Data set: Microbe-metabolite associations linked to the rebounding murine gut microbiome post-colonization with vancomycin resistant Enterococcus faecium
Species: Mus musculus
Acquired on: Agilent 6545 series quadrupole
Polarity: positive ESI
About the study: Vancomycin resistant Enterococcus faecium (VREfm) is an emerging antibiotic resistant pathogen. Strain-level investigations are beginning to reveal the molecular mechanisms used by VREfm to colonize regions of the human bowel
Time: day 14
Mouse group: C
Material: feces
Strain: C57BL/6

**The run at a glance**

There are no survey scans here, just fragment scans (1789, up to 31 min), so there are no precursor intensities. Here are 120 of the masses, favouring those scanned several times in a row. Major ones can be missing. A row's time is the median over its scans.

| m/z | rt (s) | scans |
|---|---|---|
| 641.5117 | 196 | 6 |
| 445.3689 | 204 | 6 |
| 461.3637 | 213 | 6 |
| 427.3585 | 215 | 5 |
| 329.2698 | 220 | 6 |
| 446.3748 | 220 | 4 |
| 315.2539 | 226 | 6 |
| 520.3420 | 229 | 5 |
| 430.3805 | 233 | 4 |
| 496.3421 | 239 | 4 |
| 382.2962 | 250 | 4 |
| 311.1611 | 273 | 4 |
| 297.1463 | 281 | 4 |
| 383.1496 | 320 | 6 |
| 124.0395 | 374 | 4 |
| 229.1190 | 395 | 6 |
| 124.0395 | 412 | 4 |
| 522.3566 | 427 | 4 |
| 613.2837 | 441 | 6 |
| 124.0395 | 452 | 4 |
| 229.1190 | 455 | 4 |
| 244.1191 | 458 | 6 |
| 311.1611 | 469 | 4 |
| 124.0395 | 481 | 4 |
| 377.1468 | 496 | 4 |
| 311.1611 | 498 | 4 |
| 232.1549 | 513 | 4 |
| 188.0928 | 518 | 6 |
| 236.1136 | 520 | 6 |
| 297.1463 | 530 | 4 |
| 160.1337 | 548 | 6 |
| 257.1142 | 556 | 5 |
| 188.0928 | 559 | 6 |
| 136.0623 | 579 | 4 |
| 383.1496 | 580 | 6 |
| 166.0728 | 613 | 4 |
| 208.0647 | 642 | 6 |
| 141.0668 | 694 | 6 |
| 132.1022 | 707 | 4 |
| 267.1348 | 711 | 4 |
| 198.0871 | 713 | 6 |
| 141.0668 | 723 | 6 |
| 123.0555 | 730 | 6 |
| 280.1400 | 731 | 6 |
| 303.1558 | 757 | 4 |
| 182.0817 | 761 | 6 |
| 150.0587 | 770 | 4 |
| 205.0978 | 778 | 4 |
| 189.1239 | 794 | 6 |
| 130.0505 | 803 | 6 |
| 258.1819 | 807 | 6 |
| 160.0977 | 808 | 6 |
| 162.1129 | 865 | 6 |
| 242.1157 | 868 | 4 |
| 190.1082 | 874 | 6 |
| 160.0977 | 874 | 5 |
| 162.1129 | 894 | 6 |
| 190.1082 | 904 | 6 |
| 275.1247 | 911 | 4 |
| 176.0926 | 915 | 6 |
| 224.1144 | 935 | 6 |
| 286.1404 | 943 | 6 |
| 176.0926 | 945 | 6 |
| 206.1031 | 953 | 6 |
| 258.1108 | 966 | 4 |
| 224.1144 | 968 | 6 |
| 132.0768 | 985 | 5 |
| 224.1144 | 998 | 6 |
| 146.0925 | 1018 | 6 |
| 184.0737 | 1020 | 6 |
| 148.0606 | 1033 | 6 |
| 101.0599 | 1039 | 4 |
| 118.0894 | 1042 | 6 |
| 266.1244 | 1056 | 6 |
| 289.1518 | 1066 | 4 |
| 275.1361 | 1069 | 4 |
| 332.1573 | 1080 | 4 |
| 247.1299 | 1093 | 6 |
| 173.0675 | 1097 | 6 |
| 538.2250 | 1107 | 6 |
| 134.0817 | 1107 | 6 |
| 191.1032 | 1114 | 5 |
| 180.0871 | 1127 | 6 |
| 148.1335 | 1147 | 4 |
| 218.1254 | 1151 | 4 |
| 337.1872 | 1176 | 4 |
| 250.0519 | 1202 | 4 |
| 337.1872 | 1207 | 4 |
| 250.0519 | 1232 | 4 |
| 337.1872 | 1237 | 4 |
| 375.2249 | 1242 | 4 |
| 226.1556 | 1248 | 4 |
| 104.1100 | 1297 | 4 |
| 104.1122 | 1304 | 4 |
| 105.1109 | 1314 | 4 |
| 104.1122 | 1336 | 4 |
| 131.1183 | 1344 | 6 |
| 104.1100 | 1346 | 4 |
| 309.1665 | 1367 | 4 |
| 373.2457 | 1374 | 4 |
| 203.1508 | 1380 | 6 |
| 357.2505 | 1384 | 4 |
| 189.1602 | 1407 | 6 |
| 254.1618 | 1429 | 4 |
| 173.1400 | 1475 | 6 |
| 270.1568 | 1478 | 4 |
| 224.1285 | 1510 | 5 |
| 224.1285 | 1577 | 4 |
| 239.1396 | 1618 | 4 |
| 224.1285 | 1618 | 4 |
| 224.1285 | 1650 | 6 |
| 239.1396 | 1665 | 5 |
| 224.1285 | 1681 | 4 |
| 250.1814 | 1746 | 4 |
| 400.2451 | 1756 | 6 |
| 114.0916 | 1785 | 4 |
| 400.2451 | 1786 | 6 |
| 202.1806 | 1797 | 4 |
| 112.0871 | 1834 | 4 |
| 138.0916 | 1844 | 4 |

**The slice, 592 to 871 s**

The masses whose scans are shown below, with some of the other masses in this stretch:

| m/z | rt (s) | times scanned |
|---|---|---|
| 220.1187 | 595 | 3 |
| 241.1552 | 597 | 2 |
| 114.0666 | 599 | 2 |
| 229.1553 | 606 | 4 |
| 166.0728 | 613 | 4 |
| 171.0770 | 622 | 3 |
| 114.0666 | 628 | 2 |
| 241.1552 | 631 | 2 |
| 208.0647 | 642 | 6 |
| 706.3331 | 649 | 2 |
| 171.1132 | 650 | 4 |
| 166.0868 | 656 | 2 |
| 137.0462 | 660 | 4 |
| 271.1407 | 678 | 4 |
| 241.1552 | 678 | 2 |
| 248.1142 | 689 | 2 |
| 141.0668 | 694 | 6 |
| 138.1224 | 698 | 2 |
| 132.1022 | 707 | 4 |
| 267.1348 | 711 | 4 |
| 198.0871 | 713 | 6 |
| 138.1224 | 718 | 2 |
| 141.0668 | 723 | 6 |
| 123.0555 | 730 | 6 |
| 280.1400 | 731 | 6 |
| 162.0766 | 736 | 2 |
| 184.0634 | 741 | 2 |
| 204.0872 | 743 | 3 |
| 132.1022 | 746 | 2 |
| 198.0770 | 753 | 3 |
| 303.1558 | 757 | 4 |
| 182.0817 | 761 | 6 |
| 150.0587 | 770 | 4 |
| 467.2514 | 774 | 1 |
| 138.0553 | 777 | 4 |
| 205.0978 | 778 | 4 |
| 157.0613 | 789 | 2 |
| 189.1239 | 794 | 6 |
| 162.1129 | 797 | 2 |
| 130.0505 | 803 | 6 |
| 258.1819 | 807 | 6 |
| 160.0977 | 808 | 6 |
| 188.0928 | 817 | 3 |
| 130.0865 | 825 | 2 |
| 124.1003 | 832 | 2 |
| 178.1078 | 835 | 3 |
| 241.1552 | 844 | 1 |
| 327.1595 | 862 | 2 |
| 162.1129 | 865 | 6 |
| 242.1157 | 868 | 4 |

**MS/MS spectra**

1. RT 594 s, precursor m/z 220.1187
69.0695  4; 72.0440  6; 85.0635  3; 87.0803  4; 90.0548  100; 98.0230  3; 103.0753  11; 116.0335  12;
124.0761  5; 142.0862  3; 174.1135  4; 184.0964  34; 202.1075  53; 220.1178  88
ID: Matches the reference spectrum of pantothenic acid. Formula C9H17NO5, ion [M+H]+, structure CC(C)(CO)C(O)C(=O)NCCC(=O)O.
Peaks:
  69.0695 C5H9+
  72.0440 C3H6NO+
  87.0803 C5H11O+
  90.0548 C3H8NO2+
  98.0230 C4H4NO2+
  103.0753 C5H11O2+ (piece *C(O)C(C)(C)CO)
  116.0335 C4H6NO3+ (piece *C(=O)NCCC(=O)O)
  124.0761 C7H10NO+
  142.0862 C7H12NO2+
  184.0964 C9H14NO3+
  202.1075 C9H16NO4+
  220.1178 C9H18NO5+ precursor

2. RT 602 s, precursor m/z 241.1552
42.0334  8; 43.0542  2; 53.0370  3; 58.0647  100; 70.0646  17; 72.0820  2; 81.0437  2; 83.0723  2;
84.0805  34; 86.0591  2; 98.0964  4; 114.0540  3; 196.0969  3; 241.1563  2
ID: Ion formula C12H21N2O3+; adduct and structure open. (p = 1.00).
Peaks:
  42.0334 C2H4N+
  58.0647 C3H8N+
  70.0646 C4H8N+
  84.0805 C5H10N+
  241.1563 C12H21N2O3+ precursor

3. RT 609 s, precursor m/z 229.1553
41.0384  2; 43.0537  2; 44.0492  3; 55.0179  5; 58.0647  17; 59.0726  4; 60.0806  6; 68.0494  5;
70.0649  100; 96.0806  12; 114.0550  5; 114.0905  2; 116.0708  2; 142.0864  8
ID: Ion formula C11H21N2O3+; adduct and structure open. (p = 0.99).
Peaks:
  55.0179 C3H3O+
  58.0647 C3H8N+
  60.0806 C3H10N+
  68.0494 C4H6N+
  70.0649 C4H8N+
  96.0806 C6H10N+
  114.0550 C5H8NO2+
  142.0864 C7H12NO2+

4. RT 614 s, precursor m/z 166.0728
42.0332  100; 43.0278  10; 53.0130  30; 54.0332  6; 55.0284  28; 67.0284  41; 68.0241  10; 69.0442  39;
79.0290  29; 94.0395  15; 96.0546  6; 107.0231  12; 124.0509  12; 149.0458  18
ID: C6H8N5O+; most likely C6H7N5O as [M+H]+. No structure assigned. (p = 1.00). Likely class: Imidazopyrimidines.
Peaks:
  42.0332 C2H4N+
  53.0130 C2HN2+
  54.0332 C3H4N+
  55.0284 C2H3N2+
  67.0284 C3H3N2+
  69.0442 C3H5N2+
  79.0290 C4H3N2+
  94.0395 C4H4N3+
  96.0546 C4H6N3+
  107.0231 C5H3N2O+
  124.0509 C5H6N3O+
  149.0458 C6H5N4O+
Candidates for C6H7N5O [M+H]+, with the chance of each:
  7-MeG, Cn1cnc2nc(N)nc(O)c21 0.27
  9-Methylguanine, Cn1cnc2c(O)nc(N)nc21 0.22
  other 0.51

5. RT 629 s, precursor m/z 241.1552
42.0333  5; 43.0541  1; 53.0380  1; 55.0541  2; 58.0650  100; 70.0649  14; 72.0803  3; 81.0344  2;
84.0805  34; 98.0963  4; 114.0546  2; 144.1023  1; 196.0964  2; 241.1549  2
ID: Ion formula C12H21N2O3+; adduct and structure open. (p = 1.00).
Peaks:
  42.0333 C2H4N+
  58.0650 C3H8N+
  70.0649 C4H8N+
  84.0805 C5H10N+
  98.0963 C6H12N+
  241.1549 C12H21N2O3+ precursor

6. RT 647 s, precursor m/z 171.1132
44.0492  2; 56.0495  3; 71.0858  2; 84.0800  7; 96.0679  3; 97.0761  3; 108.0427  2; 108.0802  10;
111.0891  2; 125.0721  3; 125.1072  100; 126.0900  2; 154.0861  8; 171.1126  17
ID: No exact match. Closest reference: Levetiracetam acid, CCC(C(=O)O)N1CCCC1=O ([M+H]+ 172.0968), shifted by -0.9840 (+HN -O). So [M+H]+ of C8H14N2O2. The formula is firmer than the structure.
Peaks:
  56.0495 C3H6N+
  97.0761 C5H9N2+
  125.1072 C7H13N2+
  154.0861 C8H12NO2+
  171.1126 C8H15N2O2+ precursor

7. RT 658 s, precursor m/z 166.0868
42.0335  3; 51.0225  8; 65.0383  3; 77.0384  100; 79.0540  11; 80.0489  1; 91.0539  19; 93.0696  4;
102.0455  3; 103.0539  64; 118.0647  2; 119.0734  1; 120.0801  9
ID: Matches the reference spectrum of Phenylalanine. Formula C9H11NO2, ion [M+H]+, structure NC(Cc1ccccc1)C(=O)O.
Peaks:
  42.0335 C2H4N+
  51.0225 C4H3+
  65.0383 C5H5+
  77.0384 C6H5+ phenyl
  79.0540 C6H7+ (piece *c1ccccc1)
  91.0539 C7H7+ benzyl/tropylium
  93.0696 C7H9+ (piece *Cc1ccccc1)
  103.0539 C8H7+
  118.0647 C8H8N+
  120.0801 C8H10N+ phenylalanine immonium

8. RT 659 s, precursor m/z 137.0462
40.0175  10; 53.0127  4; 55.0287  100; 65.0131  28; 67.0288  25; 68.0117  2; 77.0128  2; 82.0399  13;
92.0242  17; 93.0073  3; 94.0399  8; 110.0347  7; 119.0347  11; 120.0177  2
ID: [M+H]+, C5H4N4O, Oc1ncnc2[nH]cnc12, Hypoxanthine [level 2].
Peaks:
  40.0175 C2H2N+
  53.0127 C2HN2+
  55.0287 C2H3N2+
  65.0131 C3HN2+
  67.0288 C3H3N2+
  77.0128 C4HN2+
  82.0399 C3H4N3+
  92.0242 C4H2N3+
  93.0073 C4HN2O+
  94.0399 C4H4N3+
  110.0347 C4H4N3O+
  119.0347 C5H3N4+

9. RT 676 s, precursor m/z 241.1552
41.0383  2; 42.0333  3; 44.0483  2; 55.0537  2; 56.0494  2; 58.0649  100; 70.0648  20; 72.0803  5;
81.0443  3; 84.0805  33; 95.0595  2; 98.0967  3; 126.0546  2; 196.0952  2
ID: Ion formula C12H21N2O3+; adduct and structure open. (p = 0.99).
Peaks:
  58.0649 C3H8N+
  70.0648 C4H8N+
  72.0803 C4H10N+
  84.0805 C5H10N+

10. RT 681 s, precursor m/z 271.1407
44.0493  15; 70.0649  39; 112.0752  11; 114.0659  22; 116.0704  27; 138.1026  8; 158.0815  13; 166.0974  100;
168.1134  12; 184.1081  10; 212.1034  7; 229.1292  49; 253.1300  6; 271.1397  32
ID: C11H19N4O4+; most likely C11H18N4O4 as [M+H]+. No structure assigned. (p = 0.99).
Peaks:
  44.0493 C2H6N+
  70.0649 C4H8N+
  112.0752 C6H10NO+
  114.0659 C4H8N3O+
  116.0704 C5H10NO2+
  138.1026 C7H12N3+
  158.0815 C7H12NO3+
  166.0974 C8H12N3O+
  168.1134 C8H14N3O+
  184.1081 C8H14N3O2+
  212.1034 C9H14N3O3+
  229.1292 C9H17N4O3+
  253.1300 C11H17N4O3+
  271.1397 C11H19N4O4+ precursor
Candidates for C11H18N4O4 [M+H]+, with the chance of each:
  CC(=O)NC(CCCN=C1NC(=O)C(C)N1)C(=O)O (in silico) 0.20
  other 0.80

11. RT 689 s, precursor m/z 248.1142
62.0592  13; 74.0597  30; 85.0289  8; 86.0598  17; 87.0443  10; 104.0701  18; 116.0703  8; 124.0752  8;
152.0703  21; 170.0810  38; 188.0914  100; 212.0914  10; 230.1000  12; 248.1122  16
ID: Ion formula C10H18NO6+; adduct and structure open. (p = 1.00).
Peaks:
  62.0592 C2H8NO+
  74.0597 C3H8NO+
  85.0289 C4H5O2+
  86.0598 C4H8NO+
  87.0443 C4H7O2+
  104.0701 C4H10NO2+
  116.0703 C5H10NO2+
  124.0752 C7H10NO+
  152.0703 C8H10NO2+
  170.0810 C8H12NO3+
  188.0914 C8H14NO4+
  212.0914 C10H14NO4+
  248.1122 C10H18NO6+ precursor

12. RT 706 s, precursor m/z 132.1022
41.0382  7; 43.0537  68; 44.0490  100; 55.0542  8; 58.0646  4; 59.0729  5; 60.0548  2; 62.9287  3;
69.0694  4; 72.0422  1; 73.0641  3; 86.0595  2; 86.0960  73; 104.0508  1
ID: C6H13NO2, [M+H]+: Leucine or an isomer (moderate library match). CC(C)CC(N)C(=O)O.
Peaks:
  41.0382 C3H5+
  43.0537 C3H7+
  44.0490 C2H6N+
  69.0694 C5H9+
  86.0960 C5H12N+

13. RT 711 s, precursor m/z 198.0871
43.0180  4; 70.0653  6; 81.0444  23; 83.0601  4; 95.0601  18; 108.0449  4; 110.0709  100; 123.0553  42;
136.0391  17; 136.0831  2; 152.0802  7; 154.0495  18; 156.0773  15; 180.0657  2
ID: Formula C8H11N3O3, ion [M+H]+. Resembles N-Acetylhistidine (CC(=O)NC(Cc1c[nH]cn1)C(=O)O) but not peak for peak; possibly an isomer.
Peaks:
  43.0180 C2H3O+
  83.0601 C4H7N2+
  95.0601 C5H7N2+
  110.0709 C5H8N3+
  156.0773 C6H10N3O2+

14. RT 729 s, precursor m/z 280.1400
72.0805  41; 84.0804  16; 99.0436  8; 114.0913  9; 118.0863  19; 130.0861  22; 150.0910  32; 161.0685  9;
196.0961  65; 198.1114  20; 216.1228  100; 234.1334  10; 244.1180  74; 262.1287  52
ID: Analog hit: a known compound | CC(C)(C)C(N)C(=O)OCC(=O)C(O)C(O)C(O)CO | [M+H]+ | delta -14.0157 | -CH2. That gives C11H21NO7 ([M+H]+). Probably one CH2 fewer (demethylated form or lower homolog); the site is not known. The scaffold is a hypothesis.
Peaks:
  72.0805 C4H10N+
  84.0804 C5H10N+
  114.0913 C6H12NO+
  118.0863 C5H12NO2+
  130.0861 C6H12NO2+
  150.0910 C9H12NO+
  196.0961 C10H14NO3+
  198.1114 C10H16NO3+
  216.1228 C10H18NO4+
  234.1334 C10H20NO5+
  244.1180 C11H18NO5+
  262.1287 C11H20NO6+

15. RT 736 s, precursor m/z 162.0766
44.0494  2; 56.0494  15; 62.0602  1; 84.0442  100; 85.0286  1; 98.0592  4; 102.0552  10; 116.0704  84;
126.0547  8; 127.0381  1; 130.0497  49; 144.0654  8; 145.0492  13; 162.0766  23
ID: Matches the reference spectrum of Glutamic acid gamma methyl ester. Formula C6H11NO4, ion [M+H]+, structure COC(=O)CCC(N)C(=O)O.
Peaks:
  56.0494 C3H6N+
  84.0442 C4H6NO+
  85.0286 C4H5O2+
  98.0592 C5H8NO+
  102.0552 C4H8NO2+ (piece *CCC(N)C(=O)O)
  116.0704 C5H10NO2+
  127.0381 C6H7O3+
  130.0497 C5H8NO3+
  144.0654 C6H10NO3+
  145.0492 C6H9O4+
  162.0766 C6H12NO4+ precursor

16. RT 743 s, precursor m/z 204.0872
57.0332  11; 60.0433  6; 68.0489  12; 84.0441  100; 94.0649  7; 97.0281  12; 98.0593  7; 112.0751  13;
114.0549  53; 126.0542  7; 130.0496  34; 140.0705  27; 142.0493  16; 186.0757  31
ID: C8H14NO5+; most likely C8H13NO5 as [M+H]+. No structure assigned. (p = 0.95).
Peaks:
  57.0332 C3H5O+
  60.0433 C2H6NO+
  68.0489 C4H6N+
  84.0441 C4H6NO+
  94.0649 C6H8N+
  97.0281 C5H5O2+
  98.0593 C5H8NO+
  112.0751 C6H10NO+
  114.0549 C5H8NO2+
  126.0542 C6H8NO2+
  130.0496 C5H8NO3+
  140.0705 C7H10NO2+
  142.0493 C6H8NO3+
  186.0757 C8H12NO4+
Candidates for C8H13NO5 [M+H]+, with the chance of each:
  1-(2,3-dihydroxypropyl)-5-oxopyrrolidine-2-carboxylic acid, O=C(O)C1CCC(=O)N1CC(O)CO 0.35
  3-hydroxy-2-(4-hydroxy-2-oxopyrrolidin-1-yl)butanoic acid, CC(O)C(C(=O)O)N1CC(O)CC1=O 0.04
  O=C(O)CN1C(=O)CCC1C(O)CO (in silico) 0.03
  other 0.58

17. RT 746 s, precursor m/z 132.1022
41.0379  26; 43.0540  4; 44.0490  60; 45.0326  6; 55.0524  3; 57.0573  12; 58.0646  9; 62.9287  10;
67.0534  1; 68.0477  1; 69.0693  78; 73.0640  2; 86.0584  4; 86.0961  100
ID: C6H13NO2, [M+H]+: Isoleucine or an isomer (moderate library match). CCC(C)C(N)C(=O)O The spectrum does not separate it from Norleucine (CCCCC(N)C(=O)O).
Peaks:
  41.0379 C3H5+
  44.0490 C2H6N+
  45.0326 C2H5O+
  58.0646 C3H8N+
  67.0534 C5H7+
  69.0693 C5H9+
  73.0640 C4H9O+
  86.0961 C5H12N+

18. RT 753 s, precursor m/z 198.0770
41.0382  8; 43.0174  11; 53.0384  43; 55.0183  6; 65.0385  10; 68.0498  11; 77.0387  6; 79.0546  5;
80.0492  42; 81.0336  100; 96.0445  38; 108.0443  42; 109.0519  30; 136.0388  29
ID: Ion formula C9H12NO4+; adduct and structure open. (p = 0.94).
Peaks:
  41.0382 C3H5+
  43.0174 C2H3O+
  53.0384 C4H5+
  55.0183 C3H3O+
  65.0385 C5H5+
  68.0498 C4H6N+
  77.0387 C6H5+
  79.0546 C6H7+
  80.0492 C5H6N+
  81.0336 C5H5O+
  96.0445 C5H6NO+
  108.0443 C6H6NO+
  109.0519 C6H7NO+•
  136.0388 C7H6NO2+
Candidates for C9H11NO4 [M+H]+, with the chance of each:
  alapyridaine, CC(C(=O)[O-])[n+]1cc(O)ccc1CO 0.13
  CC(O)C(C(=O)O)n1ccc(=O)cc1 (in silico) 0.04
  other 0.83

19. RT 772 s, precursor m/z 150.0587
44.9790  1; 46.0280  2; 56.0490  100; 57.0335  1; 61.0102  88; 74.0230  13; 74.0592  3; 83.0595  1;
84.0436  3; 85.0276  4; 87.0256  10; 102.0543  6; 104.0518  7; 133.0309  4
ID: Level 2: Methionine | C5H11NO2S | [M+H]+ | C(=O)(O)C(N)CCSC.
Peaks:
  56.0490 C3H6N+
  57.0335 C3H5O+
  61.0102 C2H5S+
  74.0230 C2H4NO2+
  74.0592 C3H8NO+
  84.0436 C4H6NO+
  85.0276 C4H5O2+
  87.0256 C4H7S+
  102.0543 C4H8NO2+
  104.0518 C4H10NS+
  133.0309 C5H9O2S+

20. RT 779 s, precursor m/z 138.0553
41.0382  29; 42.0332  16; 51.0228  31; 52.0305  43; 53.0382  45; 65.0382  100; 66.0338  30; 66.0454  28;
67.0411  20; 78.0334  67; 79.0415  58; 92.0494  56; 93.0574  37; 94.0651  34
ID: Ion formula C7H8NO2+; adduct and structure open. (p = 1.00).
Peaks:
  41.0382 C3H5+
  42.0332 C2H4N+
  51.0228 C4H3+
  53.0382 C4H5+
  65.0382 C5H5+
  66.0338 C4H4N+
  78.0334 C5H4N+
  79.0415 C5H5N+•
  92.0494 C6H6N+
  93.0574 C6H7N+•
  94.0651 C6H8N+

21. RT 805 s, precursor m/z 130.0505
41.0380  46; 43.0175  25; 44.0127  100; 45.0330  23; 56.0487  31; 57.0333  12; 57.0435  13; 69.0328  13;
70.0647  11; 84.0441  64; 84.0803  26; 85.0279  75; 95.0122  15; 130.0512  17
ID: Ion formula C5H8NO3+; adduct and structure open. (p = 0.99).
Peaks:
  41.0380 C3H5+
  43.0175 C2H3O+
  44.0127 CH2NO+
  45.0330 C2H5O+
  56.0487 C3H6N+
  57.0333 C3H5O+
  69.0328 C4H5O+
  84.0441 C4H6NO+
  85.0279 C4H5O2+
  95.0122 C5H3O2+

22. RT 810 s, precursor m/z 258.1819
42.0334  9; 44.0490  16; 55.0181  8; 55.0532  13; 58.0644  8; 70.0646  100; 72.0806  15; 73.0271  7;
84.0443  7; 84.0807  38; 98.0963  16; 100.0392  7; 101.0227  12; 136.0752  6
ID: Tentative composition C12H24N3O3+. (p = 0.67).
Peaks:
  42.0334 C2H4N+
  44.0490 C2H6N+
  55.0181 C3H3O+
  55.0532 C4H7+
  58.0644 C3H8N+
  70.0646 C4H8N+
  72.0806 C4H10N+
  84.0443 C4H6NO+
  84.0807 C5H10N+
  98.0963 C6H12N+
  100.0392 C4H6NO2+
  101.0227 C4H5O3+
  136.0752 C8H10NO+

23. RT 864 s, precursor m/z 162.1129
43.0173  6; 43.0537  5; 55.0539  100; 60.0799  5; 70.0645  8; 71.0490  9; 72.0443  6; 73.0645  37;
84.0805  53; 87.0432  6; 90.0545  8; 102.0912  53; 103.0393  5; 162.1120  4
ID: Ion formula C7H16NO3+; adduct and structure open. (p = 1.00).
Peaks:
  43.0173 C2H3O+
  43.0537 C3H7+
  55.0539 C4H7+
  60.0799 C3H10N+
  70.0645 C4H8N+
  71.0490 C4H7O+
  72.0443 C3H6NO+
  73.0645 C4H9O+
  84.0805 C5H10N+
  87.0432 C4H7O2+
  90.0545 C3H8NO2+
  102.0912 C5H12NO+
  103.0393 C4H7O3+
  162.1120 C7H16NO3+ precursor

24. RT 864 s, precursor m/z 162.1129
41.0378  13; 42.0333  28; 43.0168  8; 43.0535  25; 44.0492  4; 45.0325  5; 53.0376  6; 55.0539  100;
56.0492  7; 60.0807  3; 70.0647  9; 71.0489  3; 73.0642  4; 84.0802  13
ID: Ion formula C7H16NO3+; adduct and structure open. (p = 1.00).
Peaks:
  41.0378 C3H5+
  42.0333 C2H4N+
  43.0168 C2H3O+
  43.0535 C3H7+
  45.0325 C2H5O+
  53.0376 C4H5+
  55.0539 C4H7+
  56.0492 C3H6N+
  70.0647 C4H8N+
  73.0642 C4H9O+
  84.0802 C5H10N+

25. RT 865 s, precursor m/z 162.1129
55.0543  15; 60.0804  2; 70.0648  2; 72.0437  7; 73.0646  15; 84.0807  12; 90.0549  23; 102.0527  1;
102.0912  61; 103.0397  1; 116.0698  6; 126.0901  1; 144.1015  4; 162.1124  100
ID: Ion formula C7H16NO3+; adduct and structure open. (p = 1.00).
Peaks:
  55.0543 C4H7+
  72.0437 C3H6NO+
  73.0646 C4H9O+
  84.0807 C5H10N+
  90.0549 C3H8NO2+
  102.0912 C5H12NO+
  116.0698 C5H10NO2+
  144.1015 C7H14NO2+
  162.1124 C7H16NO3+ precursor

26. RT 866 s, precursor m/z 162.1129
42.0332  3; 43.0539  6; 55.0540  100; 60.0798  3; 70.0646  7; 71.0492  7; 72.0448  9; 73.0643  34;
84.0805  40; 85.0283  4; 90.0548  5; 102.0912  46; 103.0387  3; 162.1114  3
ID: Ion formula C7H16NO3+; adduct and structure open. (p = 1.00).
Peaks:
  43.0539 C3H7+
  55.0540 C4H7+
  70.0646 C4H8N+
  71.0492 C4H7O+
  72.0448 C3H6NO+
  73.0643 C4H9O+
  84.0805 C5H10N+
  90.0548 C3H8NO2+
  102.0912 C5H12NO+
  162.1114 C7H16NO3+ precursor

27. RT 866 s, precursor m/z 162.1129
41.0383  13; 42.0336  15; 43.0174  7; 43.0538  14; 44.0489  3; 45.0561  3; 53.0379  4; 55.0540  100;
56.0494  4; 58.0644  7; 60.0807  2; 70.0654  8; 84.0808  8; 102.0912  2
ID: Ion formula C7H16NO3+; adduct and structure open. (p = 1.00).
Peaks:
  41.0383 C3H5+
  42.0336 C2H4N+
  43.0174 C2H3O+
  43.0538 C3H7+
  55.0540 C4H7+
  58.0644 C3H8N+
  70.0654 C4H8N+
  84.0808 C5H10N+

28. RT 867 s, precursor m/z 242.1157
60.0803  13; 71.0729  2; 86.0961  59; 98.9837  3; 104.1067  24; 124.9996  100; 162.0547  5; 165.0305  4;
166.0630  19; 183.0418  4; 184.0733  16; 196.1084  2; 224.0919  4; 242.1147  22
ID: Ion formula C8H21NO5P+; adduct and structure open. (p = 0.95).
Peaks:
  60.0803 C3H10N+
  86.0961 C5H12N+
  104.1067 C5H14NO+
  124.9996 C2H6O4P+
  166.0630 C5H13NO3P+
  184.0733 C5H15NO4P+
  242.1147 C8H21NO5P+ precursor
Candidates, with the chance of each:
  C[N+](C)(C)CCOP(=O)(O)OCCCO as [M+H]+ 0.17
  CC(O)COP(=O)([O-])OCC[N+](C)(C)C as [M+H]+ (in silico) 0.10
  CC(CO)OP(=O)([O-])OCC[N+](C)(C)C as [M+H]+ (in silico) 0.05
  other 0.68

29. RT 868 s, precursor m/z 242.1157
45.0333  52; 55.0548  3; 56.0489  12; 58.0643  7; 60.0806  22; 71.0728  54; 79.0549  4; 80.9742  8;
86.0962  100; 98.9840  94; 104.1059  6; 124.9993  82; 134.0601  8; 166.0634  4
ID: Ion formula C8H21NO5P+; adduct and structure open. (p = 0.99).
Peaks:
  45.0333 C2H5O+
  56.0489 C3H6N+
  58.0643 C3H8N+
  60.0806 C3H10N+
  79.0549 C6H7+
  80.9742 H2O3P+
  86.0962 C5H12N+
  98.9840 H4O4P+
  104.1059 C5H14NO+
  124.9993 C2H6O4P+
  134.0601 C8H8NO+
  166.0634 C5H13NO3P+
Candidates, with the chance of each:
  C[N+](C)(C)CCOP(=O)(O)OCCCO as [M]+ 0.19
  CC(O)COP(=O)([O-])OCC[N+](C)(C)C as [M]+ (in silico) 0.09
  other 0.72

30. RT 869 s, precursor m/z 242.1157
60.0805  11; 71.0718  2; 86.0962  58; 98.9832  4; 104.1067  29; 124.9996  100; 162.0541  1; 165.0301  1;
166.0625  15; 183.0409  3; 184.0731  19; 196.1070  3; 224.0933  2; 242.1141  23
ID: Ion formula C8H21NO5P+; adduct and structure open. (p = 0.95).
Peaks:
  60.0805 C3H10N+
  86.0962 C5H12N+
  104.1067 C5H14NO+
  124.9996 C2H6O4P+
  166.0625 C5H13NO3P+
  184.0731 C5H15NO4P+
  242.1141 C8H21NO5P+ precursor
Candidates, with the chance of each:
  C[N+](C)(C)CCOP(=O)(O)OCCCO as [M+H]+ 0.17
  CC(O)COP(=O)([O-])OCC[N+](C)(C)C as [M+H]+ (in silico) 0.10
  CC(CO)OP(=O)([O-])OCC[N+](C)(C)C as [M+H]+ (in silico) 0.05
  other 0.68

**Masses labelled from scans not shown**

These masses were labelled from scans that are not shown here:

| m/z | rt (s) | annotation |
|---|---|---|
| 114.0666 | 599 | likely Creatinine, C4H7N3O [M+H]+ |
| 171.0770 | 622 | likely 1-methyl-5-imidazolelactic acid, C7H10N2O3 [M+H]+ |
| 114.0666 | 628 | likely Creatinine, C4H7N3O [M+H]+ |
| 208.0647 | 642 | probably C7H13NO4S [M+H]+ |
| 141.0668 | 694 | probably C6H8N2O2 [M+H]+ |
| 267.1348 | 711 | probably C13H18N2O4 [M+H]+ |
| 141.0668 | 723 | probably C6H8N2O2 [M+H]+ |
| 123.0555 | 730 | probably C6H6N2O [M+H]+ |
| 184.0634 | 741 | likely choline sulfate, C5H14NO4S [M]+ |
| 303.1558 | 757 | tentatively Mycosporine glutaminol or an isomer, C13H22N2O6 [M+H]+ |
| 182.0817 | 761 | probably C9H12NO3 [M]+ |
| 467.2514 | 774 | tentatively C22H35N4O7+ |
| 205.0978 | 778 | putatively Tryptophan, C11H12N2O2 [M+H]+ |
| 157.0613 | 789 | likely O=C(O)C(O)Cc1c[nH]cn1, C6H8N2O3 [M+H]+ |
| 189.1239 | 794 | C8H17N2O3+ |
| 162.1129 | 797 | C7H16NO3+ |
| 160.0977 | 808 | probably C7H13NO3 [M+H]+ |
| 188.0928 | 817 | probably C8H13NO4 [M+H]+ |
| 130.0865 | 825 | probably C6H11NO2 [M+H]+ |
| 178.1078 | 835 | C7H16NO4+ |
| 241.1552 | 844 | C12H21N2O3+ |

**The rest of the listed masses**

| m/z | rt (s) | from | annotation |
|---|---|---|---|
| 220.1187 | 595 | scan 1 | putatively pantothenic acid, C9H17NO5 [M+H]+ |
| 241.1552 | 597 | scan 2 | C12H21N2O3+ |
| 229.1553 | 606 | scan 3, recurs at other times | C11H21N2O3+ (perhaps background, or a peak's tail) |
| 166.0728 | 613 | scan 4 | probably C6H7N5O [M+H]+ |
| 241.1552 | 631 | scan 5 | C12H21N2O3+ |
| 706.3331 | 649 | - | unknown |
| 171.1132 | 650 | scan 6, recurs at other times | probably C8H14N2O2 [M+H]+ (perhaps background, or a peak's tail) |
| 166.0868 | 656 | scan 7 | putatively Phenylalanine, C9H11NO2 [M+H]+ |
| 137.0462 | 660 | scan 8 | putatively Hypoxanthine, C5H4N4O [M+H]+ |
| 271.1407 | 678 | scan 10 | probably C11H18N4O4 [M+H]+ |
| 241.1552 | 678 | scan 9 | C12H21N2O3+ |
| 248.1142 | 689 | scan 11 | C10H18NO6+ |
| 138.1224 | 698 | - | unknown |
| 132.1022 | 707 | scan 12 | tentatively Leucine or an isomer, C6H13NO2 [M+H]+ |
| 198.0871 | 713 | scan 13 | tentatively N-Acetylhistidine or an isomer, C8H11N3O3 [M+H]+ |
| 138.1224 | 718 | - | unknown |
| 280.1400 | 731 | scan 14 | probably C11H21NO7 [M+H]+ |
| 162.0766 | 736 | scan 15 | putatively Glutamic acid gamma methyl ester, C6H11NO4 [M+H]+ |
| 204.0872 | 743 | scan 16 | probably C8H13NO5 [M+H]+ |
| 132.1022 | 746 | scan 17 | tentatively Isoleucine or an isomer, C6H13NO2 [M+H]+ |
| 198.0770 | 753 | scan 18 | C9H12NO4+ |
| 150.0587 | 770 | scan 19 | putatively Methionine, C5H11NO2S [M+H]+ |
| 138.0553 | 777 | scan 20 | C7H8NO2+ |
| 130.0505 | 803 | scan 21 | C5H8NO3+ |
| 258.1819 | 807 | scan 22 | tentatively C12H24N3O3+ |
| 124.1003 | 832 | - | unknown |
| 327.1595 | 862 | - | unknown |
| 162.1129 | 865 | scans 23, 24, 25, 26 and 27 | C7H16NO3+ |
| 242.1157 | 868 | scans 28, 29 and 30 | C8H21NO5P+ |